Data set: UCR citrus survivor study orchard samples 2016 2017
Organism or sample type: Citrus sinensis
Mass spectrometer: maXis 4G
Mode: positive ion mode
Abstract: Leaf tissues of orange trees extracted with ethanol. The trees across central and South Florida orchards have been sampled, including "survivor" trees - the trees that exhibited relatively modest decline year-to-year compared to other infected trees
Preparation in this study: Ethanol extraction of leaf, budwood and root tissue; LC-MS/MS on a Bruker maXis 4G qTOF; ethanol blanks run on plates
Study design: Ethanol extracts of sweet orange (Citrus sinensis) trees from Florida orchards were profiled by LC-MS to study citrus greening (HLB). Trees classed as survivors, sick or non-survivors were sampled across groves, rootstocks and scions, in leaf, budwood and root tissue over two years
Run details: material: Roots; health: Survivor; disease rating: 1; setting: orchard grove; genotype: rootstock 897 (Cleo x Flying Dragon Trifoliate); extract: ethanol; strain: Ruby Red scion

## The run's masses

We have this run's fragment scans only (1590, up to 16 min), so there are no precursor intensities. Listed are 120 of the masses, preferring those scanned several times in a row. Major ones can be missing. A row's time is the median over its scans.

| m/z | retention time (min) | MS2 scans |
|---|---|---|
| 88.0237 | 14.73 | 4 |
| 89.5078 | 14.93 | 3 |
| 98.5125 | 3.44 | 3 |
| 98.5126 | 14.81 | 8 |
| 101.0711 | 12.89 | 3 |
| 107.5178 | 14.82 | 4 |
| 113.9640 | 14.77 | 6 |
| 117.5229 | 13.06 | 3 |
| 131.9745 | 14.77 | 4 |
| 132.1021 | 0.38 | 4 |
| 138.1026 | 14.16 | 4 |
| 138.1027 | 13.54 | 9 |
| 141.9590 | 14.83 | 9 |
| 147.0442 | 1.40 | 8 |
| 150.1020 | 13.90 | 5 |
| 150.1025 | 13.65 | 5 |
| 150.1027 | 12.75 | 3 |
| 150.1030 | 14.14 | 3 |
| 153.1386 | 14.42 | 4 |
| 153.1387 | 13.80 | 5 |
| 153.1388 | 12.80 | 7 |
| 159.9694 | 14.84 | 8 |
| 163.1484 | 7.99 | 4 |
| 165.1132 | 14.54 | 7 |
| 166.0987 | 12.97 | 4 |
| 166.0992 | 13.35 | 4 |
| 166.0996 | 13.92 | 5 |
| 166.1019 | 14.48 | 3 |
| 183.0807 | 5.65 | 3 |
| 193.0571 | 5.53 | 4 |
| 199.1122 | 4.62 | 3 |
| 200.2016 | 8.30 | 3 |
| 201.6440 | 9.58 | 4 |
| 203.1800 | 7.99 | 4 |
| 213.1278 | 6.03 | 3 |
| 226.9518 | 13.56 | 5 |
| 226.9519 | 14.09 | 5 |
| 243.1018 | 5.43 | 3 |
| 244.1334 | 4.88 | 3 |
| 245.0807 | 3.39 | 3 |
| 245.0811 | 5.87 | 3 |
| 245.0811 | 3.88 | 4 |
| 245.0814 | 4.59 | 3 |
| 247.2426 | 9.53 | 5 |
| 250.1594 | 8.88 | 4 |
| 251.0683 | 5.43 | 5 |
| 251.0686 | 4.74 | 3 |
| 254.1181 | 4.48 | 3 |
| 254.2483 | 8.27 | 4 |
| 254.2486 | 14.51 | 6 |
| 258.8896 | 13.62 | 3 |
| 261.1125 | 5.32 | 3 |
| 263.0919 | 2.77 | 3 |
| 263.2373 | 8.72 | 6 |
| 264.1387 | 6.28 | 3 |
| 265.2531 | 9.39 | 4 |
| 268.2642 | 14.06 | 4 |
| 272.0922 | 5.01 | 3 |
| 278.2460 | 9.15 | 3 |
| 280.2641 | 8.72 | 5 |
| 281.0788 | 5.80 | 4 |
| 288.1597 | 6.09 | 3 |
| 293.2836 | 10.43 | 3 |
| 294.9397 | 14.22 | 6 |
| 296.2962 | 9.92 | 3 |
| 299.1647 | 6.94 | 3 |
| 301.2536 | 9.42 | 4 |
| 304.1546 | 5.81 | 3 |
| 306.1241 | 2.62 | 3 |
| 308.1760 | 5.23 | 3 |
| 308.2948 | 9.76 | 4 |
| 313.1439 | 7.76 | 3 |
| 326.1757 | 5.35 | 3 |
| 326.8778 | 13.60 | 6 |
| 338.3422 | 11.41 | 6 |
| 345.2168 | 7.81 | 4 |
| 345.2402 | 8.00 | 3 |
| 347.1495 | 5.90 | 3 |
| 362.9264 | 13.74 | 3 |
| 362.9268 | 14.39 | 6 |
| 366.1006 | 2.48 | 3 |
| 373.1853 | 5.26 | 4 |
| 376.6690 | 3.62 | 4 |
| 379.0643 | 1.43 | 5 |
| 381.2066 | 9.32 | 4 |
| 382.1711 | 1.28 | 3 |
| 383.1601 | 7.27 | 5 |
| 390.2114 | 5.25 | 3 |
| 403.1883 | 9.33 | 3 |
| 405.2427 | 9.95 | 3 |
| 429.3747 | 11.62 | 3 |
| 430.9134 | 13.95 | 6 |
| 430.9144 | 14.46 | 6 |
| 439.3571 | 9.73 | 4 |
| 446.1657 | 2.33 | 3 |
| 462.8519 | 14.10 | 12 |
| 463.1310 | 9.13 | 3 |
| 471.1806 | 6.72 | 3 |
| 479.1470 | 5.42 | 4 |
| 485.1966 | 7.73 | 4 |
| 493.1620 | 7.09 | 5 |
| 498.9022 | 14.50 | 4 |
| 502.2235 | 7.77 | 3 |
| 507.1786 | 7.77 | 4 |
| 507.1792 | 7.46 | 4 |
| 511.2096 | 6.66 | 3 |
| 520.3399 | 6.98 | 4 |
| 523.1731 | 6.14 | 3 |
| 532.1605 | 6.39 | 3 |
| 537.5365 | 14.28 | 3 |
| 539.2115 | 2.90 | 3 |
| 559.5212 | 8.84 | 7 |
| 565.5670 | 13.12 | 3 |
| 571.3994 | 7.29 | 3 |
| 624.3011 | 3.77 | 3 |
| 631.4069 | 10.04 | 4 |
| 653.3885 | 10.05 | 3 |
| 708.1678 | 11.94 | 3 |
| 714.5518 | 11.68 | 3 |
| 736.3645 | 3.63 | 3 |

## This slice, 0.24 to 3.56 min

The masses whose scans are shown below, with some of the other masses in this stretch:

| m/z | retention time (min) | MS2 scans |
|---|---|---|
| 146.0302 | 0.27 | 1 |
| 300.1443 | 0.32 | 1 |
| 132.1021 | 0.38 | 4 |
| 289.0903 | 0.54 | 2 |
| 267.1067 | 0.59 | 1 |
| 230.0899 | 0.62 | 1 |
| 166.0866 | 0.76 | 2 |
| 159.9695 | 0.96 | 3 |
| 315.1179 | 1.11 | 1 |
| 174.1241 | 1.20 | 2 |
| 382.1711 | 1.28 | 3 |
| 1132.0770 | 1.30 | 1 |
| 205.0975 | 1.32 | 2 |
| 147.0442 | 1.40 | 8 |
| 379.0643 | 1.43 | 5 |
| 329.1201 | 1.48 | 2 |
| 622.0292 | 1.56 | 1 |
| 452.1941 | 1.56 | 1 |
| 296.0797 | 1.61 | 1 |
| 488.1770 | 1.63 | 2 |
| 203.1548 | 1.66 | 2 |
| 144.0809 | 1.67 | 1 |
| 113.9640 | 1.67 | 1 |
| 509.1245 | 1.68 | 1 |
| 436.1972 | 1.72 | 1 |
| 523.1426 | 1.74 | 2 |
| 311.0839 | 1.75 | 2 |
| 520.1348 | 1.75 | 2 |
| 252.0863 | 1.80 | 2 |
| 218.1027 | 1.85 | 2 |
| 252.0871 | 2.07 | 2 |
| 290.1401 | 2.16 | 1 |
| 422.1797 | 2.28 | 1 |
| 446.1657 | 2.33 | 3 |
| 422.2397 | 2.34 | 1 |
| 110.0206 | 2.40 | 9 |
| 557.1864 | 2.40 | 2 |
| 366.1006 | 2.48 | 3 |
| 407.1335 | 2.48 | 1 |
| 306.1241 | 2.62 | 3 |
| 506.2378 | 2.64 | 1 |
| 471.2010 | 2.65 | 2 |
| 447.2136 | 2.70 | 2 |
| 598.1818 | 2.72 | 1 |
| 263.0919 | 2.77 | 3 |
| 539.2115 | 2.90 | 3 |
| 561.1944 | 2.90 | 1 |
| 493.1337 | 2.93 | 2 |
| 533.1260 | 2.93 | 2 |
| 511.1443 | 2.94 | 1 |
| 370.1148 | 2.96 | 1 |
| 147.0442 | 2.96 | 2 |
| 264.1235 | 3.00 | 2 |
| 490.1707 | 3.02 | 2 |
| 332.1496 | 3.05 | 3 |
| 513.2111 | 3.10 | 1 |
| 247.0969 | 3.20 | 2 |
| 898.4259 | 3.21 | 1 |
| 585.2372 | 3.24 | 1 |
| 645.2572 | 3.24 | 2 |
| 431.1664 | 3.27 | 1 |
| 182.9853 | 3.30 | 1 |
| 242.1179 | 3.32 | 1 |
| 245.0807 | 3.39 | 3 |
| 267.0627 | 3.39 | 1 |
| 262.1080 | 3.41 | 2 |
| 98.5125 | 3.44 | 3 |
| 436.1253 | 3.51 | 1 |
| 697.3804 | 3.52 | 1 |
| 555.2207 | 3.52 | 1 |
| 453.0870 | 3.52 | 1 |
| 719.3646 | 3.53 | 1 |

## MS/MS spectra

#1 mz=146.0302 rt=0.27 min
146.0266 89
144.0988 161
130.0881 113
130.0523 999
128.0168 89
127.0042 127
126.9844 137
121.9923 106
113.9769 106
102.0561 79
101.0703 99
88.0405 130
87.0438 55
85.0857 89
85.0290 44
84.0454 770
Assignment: Fragments with one fitting formula: 88.0405 C3H6NO2+. No formula scored well. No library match.

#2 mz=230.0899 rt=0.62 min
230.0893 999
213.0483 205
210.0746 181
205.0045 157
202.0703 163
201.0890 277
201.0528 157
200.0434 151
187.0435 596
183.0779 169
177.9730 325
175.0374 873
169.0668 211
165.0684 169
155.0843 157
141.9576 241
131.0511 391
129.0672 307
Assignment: Ion formula probably C14H13O3+. The selected precursor is its M+1 isotope peak.

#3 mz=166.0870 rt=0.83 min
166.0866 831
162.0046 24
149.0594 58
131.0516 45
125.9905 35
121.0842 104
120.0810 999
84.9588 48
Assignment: Ion C9H12NO2+, likely [M+H]+ of C9H11NO2; structure open. A better scan would help confirm this. Confidence 0.84.
Chance of each structure for C9H11NO2 [M+H]+:
  0.13 Phenylalanine, NC(Cc1ccccc1)C(=O)O
  0.87 none of these
Fragment ions:
  166.0866 = precursor
  149.0594 = C9H9O2+ (loss of NH3)
  120.0810 = C8H10N+ (loss of CH2O2)

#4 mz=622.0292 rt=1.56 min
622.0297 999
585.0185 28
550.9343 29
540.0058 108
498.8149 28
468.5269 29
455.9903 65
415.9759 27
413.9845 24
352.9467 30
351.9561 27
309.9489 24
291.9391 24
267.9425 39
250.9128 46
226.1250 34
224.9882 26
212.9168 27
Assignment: No formula scored well. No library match.

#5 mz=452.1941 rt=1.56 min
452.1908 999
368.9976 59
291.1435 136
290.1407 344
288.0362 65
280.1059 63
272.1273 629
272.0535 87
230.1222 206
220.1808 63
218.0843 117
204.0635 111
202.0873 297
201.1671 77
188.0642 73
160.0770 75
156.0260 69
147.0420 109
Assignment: Ion C22H30NO9+, likely [M+H]+ of C22H29NO9; structure open. A better scan would help confirm this. Confidence 0.84.
Fragment ions:
  452.1908 = precursor
  290.1407 = C16H20NO4+
  288.0362 = C10H10NO9+
  272.1273 = C16H18NO3+
  204.0635 = C11H10NO3+
  202.0873 = C12H12NO2+

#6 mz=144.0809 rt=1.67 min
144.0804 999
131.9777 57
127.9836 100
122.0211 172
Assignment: Ion formula probably C10H10N+.

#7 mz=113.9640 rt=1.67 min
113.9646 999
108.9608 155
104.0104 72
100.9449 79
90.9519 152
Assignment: Likely iron adduct ion: FeC2H4NO+. A better scan would help confirm this. Confidence 0.94.

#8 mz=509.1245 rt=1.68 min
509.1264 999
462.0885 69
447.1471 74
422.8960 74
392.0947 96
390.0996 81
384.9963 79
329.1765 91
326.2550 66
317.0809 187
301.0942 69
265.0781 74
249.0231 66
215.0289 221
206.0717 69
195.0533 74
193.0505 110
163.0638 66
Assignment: Ion formula probably C21H26NaO13+. A better scan would help confirm this.

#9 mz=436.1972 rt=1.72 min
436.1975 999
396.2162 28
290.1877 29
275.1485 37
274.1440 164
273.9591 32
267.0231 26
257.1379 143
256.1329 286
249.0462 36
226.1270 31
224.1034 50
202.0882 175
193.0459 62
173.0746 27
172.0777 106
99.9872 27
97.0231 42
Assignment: Ion formula probably C22H30NO8+. Confidence 0.83.
Fragment ions:
  436.1975 = precursor
  274.1440 = C16H20NO3+
  256.1329 = C16H18NO2+
  226.1270 = C8H20NO6+

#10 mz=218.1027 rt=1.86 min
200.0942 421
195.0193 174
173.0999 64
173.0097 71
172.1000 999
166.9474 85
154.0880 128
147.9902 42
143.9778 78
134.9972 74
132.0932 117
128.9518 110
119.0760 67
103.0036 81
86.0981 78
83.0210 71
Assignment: Ion formula probably C9H16NO5+.

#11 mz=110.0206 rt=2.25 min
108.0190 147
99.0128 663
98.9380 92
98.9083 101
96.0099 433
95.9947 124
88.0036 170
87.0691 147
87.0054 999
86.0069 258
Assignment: Likely inorganic or metal-containing ion. A better scan would help confirm this. Confidence 0.88.

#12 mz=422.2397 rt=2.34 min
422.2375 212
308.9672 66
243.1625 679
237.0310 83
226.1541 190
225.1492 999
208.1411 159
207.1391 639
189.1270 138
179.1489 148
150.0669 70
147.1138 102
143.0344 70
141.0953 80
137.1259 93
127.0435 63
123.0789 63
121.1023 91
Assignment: Ion formula C19H36NO9+; adduct and structure open. A better scan would help confirm this. Confidence 0.96.
Fragment ions:
  422.2375 = precursor
  225.1492 = C13H21O3+
  207.1391 = C13H19O2+
  189.1270 = C13H17O+
  143.0344 = C6H7O4+
  123.0789 = C8H11O+
  121.1023 = C9H13+

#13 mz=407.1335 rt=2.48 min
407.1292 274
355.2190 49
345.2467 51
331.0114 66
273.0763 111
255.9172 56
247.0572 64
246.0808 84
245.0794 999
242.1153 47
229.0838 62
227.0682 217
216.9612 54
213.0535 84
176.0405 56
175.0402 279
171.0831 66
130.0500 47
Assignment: Ion C20H23O9+, likely [M+H]+ of C20H22O9; structure open. Confidence 0.84. Likely class: Coumarins and derivatives.
Fragment ions:
  273.0763 = C15H13O5+
  245.0794 = C14H13O4+
  229.0838 = C14H13O3+
  227.0682 = C14H11O3+
  213.0535 = C13H9O3+
  175.0402 = C10H7O3+

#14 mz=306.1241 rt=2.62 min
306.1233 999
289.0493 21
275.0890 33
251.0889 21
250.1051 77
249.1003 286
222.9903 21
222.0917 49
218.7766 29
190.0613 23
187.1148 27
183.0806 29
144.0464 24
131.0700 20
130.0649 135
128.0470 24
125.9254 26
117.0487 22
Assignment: Ion C18H16N3O2+, likely [M+H]+ of C18H15N3O2; structure open. A better scan would help confirm this. Confidence 0.81.
Fragment ions:
  306.1233 = precursor
  249.1003 = C16H13N2O+ (loss of C2H3NO)
  222.0917 = C15H12NO+ (loss of C3H4N2O)
  190.0613 = C9H8N3O2+
  183.0806 = C13H11O+
  130.0649 = C9H8N+

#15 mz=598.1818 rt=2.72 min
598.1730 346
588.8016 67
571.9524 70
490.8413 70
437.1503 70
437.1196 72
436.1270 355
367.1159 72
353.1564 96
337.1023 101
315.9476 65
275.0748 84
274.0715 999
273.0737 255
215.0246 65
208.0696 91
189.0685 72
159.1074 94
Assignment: Ion formula probably C26H32NO15+. A better scan would help confirm this. Confidence 0.60.
Fragment ions:
  598.1730 = precursor
  437.1196 = C24H21O8+
  367.1159 = C21H19O6+
  353.1564 = C18H25O7+
  274.0715 = C14H12NO5+
  273.0737 = C15H13O5+
  189.0685 = C15H9+

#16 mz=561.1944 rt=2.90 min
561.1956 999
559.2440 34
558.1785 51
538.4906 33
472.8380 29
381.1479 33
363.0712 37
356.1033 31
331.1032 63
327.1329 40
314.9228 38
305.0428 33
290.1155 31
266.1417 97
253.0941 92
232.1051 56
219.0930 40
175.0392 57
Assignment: Ion formula probably C26H34NaO12+. A better scan would help confirm this.

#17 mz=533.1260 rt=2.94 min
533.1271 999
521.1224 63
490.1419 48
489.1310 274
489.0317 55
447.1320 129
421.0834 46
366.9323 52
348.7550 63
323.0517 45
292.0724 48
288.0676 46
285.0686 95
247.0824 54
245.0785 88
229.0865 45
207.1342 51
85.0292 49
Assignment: Ion formula probably C23H26NaO13+. A better scan would help confirm this.

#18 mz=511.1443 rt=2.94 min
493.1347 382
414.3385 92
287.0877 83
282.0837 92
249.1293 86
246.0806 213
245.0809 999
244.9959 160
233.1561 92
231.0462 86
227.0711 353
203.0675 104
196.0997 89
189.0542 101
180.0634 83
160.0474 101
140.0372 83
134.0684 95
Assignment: Ion formula C23H27O13+; adduct and structure open. A better scan would help confirm this. Confidence 0.93.
Fragment ions:
  493.1347 = C23H25O12+ (loss of H2O)
  245.0809 = C14H13O4+
  227.0711 = C14H11O3+
  189.0542 = C11H9O3+

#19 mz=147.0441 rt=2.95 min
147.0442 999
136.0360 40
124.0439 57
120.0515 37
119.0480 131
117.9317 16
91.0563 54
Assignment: Ion formula probably C9H7O2+.

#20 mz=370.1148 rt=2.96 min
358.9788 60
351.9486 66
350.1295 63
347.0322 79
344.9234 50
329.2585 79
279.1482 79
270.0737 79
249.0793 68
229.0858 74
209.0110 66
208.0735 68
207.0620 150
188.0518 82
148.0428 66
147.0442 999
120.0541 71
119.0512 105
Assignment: Ion C16H20NO9+, likely [M+NH4]+ of C16H16O9; structure open. A better scan would help confirm this. Confidence 0.73.
Chance of each structure for C16H16O9 [M+NH4]+:
  0.10 COC(=O)CC(C(=O)O)C(OC(=O)C=Cc1ccc(O)cc1)C(=O)O
  0.03 COC(=O)C(CC(=O)O)C(OC(=O)C=Cc1ccc(O)cc1)C(=O)O (in silico)
  0.87 none of these
Fragment ions:
  229.0858 = C14H13O3+
  147.0442 = C9H7O2+

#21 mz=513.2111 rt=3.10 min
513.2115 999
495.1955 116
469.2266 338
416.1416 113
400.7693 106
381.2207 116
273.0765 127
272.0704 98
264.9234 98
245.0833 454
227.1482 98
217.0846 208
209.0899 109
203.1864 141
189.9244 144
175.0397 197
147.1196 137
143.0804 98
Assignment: Ion formula probably C26H34NaO9+. A better scan would help confirm this.

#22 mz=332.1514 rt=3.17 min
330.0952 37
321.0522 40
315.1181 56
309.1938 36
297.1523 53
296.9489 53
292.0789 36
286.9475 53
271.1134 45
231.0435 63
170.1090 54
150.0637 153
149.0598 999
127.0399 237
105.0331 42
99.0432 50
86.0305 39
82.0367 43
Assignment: Likely Diethylene glycol dibenzoate, O=C(OCCOCCOC(=O)c1ccccc1)c1ccccc1 (C18H18O5, [M+NH4]+). A better scan would help confirm this. Confidence 0.72.
Chance of each structure for C18H18O5 [M+NH4]+:
  0.72 Diethylene glycol dibenzoate, O=C(OCCOCCOC(=O)c1ccccc1)c1ccccc1
  0.28 none of these
Fragment ions:
  149.0598 = C9H9O2+
  127.0399 = C6H7O3+
  105.0331 = C7H5O+ benzoyl
  99.0432 = C5H7O2+

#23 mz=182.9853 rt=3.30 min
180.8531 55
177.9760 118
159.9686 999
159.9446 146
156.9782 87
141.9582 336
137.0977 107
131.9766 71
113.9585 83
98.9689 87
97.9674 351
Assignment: Likely inorganic or metal-containing ion. Confidence 0.80.

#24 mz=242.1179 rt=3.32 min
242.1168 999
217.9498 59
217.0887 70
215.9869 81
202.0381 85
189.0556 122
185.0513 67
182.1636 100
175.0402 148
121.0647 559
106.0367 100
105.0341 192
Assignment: Ion formula C15H16NO2+; adduct and structure open.

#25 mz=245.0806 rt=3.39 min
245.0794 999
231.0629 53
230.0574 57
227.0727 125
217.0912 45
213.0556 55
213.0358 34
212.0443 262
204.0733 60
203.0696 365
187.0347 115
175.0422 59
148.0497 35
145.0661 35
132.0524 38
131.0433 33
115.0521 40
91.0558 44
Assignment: Ion formula C14H13O4+; adduct and structure open.

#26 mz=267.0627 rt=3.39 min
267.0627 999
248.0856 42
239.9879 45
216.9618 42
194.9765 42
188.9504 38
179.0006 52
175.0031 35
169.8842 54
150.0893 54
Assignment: Ion formula C14H12NaO4+; adduct and structure open. This ion alone may not settle the call.

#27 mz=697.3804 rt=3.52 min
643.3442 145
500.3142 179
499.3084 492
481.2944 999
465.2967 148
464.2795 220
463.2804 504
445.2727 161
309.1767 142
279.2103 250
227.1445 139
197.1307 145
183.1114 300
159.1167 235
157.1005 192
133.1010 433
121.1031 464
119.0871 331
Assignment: Ion formula probably C36H57O13+. A better scan would help confirm this.

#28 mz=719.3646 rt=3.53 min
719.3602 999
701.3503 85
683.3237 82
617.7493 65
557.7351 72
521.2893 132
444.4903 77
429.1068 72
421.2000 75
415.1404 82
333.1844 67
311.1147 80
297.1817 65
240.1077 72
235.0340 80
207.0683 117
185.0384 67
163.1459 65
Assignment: Ion formula probably C36H56NaO13+. A better scan would help confirm this.

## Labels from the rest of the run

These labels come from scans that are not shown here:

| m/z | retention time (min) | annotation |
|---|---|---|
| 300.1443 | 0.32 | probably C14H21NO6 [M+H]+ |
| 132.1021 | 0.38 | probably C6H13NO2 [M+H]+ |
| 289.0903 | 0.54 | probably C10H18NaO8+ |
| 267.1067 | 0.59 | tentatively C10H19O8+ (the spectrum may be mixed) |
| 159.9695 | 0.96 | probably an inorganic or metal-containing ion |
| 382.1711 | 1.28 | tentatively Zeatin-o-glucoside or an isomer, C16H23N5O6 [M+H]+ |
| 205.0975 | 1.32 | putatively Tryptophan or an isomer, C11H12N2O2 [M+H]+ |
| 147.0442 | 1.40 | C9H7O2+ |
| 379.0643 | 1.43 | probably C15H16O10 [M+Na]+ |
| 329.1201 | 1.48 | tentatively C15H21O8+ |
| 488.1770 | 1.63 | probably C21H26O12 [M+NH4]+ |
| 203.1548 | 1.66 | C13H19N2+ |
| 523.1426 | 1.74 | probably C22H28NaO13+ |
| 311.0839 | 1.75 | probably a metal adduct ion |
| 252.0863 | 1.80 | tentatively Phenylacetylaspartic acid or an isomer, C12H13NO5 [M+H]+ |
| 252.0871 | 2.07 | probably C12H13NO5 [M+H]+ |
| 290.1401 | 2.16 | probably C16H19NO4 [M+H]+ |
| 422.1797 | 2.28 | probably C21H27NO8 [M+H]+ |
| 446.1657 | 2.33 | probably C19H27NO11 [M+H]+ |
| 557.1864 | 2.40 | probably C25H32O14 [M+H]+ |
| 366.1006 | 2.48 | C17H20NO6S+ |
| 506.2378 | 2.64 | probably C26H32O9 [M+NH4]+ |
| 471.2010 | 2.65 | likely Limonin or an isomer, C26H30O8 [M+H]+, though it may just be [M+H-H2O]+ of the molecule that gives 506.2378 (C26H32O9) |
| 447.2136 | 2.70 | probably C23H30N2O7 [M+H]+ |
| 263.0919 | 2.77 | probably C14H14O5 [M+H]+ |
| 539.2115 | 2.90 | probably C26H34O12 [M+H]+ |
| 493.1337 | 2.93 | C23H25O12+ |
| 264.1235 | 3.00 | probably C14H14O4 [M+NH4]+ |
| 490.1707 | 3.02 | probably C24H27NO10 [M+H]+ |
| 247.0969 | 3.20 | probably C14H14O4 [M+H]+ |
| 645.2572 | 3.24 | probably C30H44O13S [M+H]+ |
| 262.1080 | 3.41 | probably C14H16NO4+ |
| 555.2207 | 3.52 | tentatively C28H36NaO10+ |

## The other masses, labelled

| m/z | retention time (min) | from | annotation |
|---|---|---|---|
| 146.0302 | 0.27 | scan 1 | no label |
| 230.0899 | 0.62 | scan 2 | perhaps an isotope peak of C14H13O3+ |
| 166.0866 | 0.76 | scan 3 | probably C9H11NO2 [M+H]+ |
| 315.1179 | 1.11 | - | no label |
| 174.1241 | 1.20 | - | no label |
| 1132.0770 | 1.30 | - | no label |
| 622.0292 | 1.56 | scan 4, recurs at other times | no label (perhaps background, or a peak's tail) |
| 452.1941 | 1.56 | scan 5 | probably C22H29NO9 [M+H]+ |
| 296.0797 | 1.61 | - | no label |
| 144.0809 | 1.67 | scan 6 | tentatively C10H10N+ |
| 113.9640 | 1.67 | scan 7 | probably an iron adduct ion |
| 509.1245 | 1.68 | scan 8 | tentatively C21H26NaO13+ |
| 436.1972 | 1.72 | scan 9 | tentatively C22H30NO8+ |
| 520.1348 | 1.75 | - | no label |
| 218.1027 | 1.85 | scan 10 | tentatively C9H16NO5+ |
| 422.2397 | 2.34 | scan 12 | probably C19H36NO9+ |
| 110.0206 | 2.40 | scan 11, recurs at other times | probably an inorganic or metal-containing ion (perhaps background, or a peak's tail) |
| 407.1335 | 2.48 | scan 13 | probably C20H22O9 [M+H]+ |
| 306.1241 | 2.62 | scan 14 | probably C18H15N3O2 [M+H]+ |
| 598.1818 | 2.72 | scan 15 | tentatively C26H32NO15+ |
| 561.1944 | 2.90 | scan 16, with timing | probably [M+Na]+ of the molecule that gives 539.2115 (C26H34O12) |
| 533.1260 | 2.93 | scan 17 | tentatively C23H26NaO13+ |
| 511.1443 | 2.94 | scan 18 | probably C23H27O13+ |
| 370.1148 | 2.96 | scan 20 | probably C16H16O9 [M+NH4]+ |
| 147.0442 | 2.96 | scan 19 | tentatively C9H7O2+ |
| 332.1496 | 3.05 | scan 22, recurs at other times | likely Diethylene glycol dibenzoate, C18H18O5 [M+NH4]+, usually a lab contaminant (perhaps background, or a peak's tail) |
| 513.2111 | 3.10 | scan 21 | tentatively C26H34NaO9+ |
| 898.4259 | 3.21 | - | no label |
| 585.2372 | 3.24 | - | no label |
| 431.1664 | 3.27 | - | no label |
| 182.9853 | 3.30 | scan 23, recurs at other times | probably an inorganic or metal-containing ion (perhaps background, or a peak's tail) |
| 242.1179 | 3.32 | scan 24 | probably C15H16NO2+ |
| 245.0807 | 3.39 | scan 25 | probably C14H13O4+ |
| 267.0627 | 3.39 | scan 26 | probably C14H12NaO4+ |
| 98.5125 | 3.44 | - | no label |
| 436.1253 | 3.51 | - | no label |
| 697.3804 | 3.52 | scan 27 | tentatively C36H57O13+ |
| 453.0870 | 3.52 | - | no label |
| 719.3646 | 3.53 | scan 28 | tentatively C36H56NaO13+ |

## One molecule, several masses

- At 2.90 min, 2 masses probably come from one molecule, C26H34O12: 539.2115 [M+H]+ and 561.1944 [M+Na]+.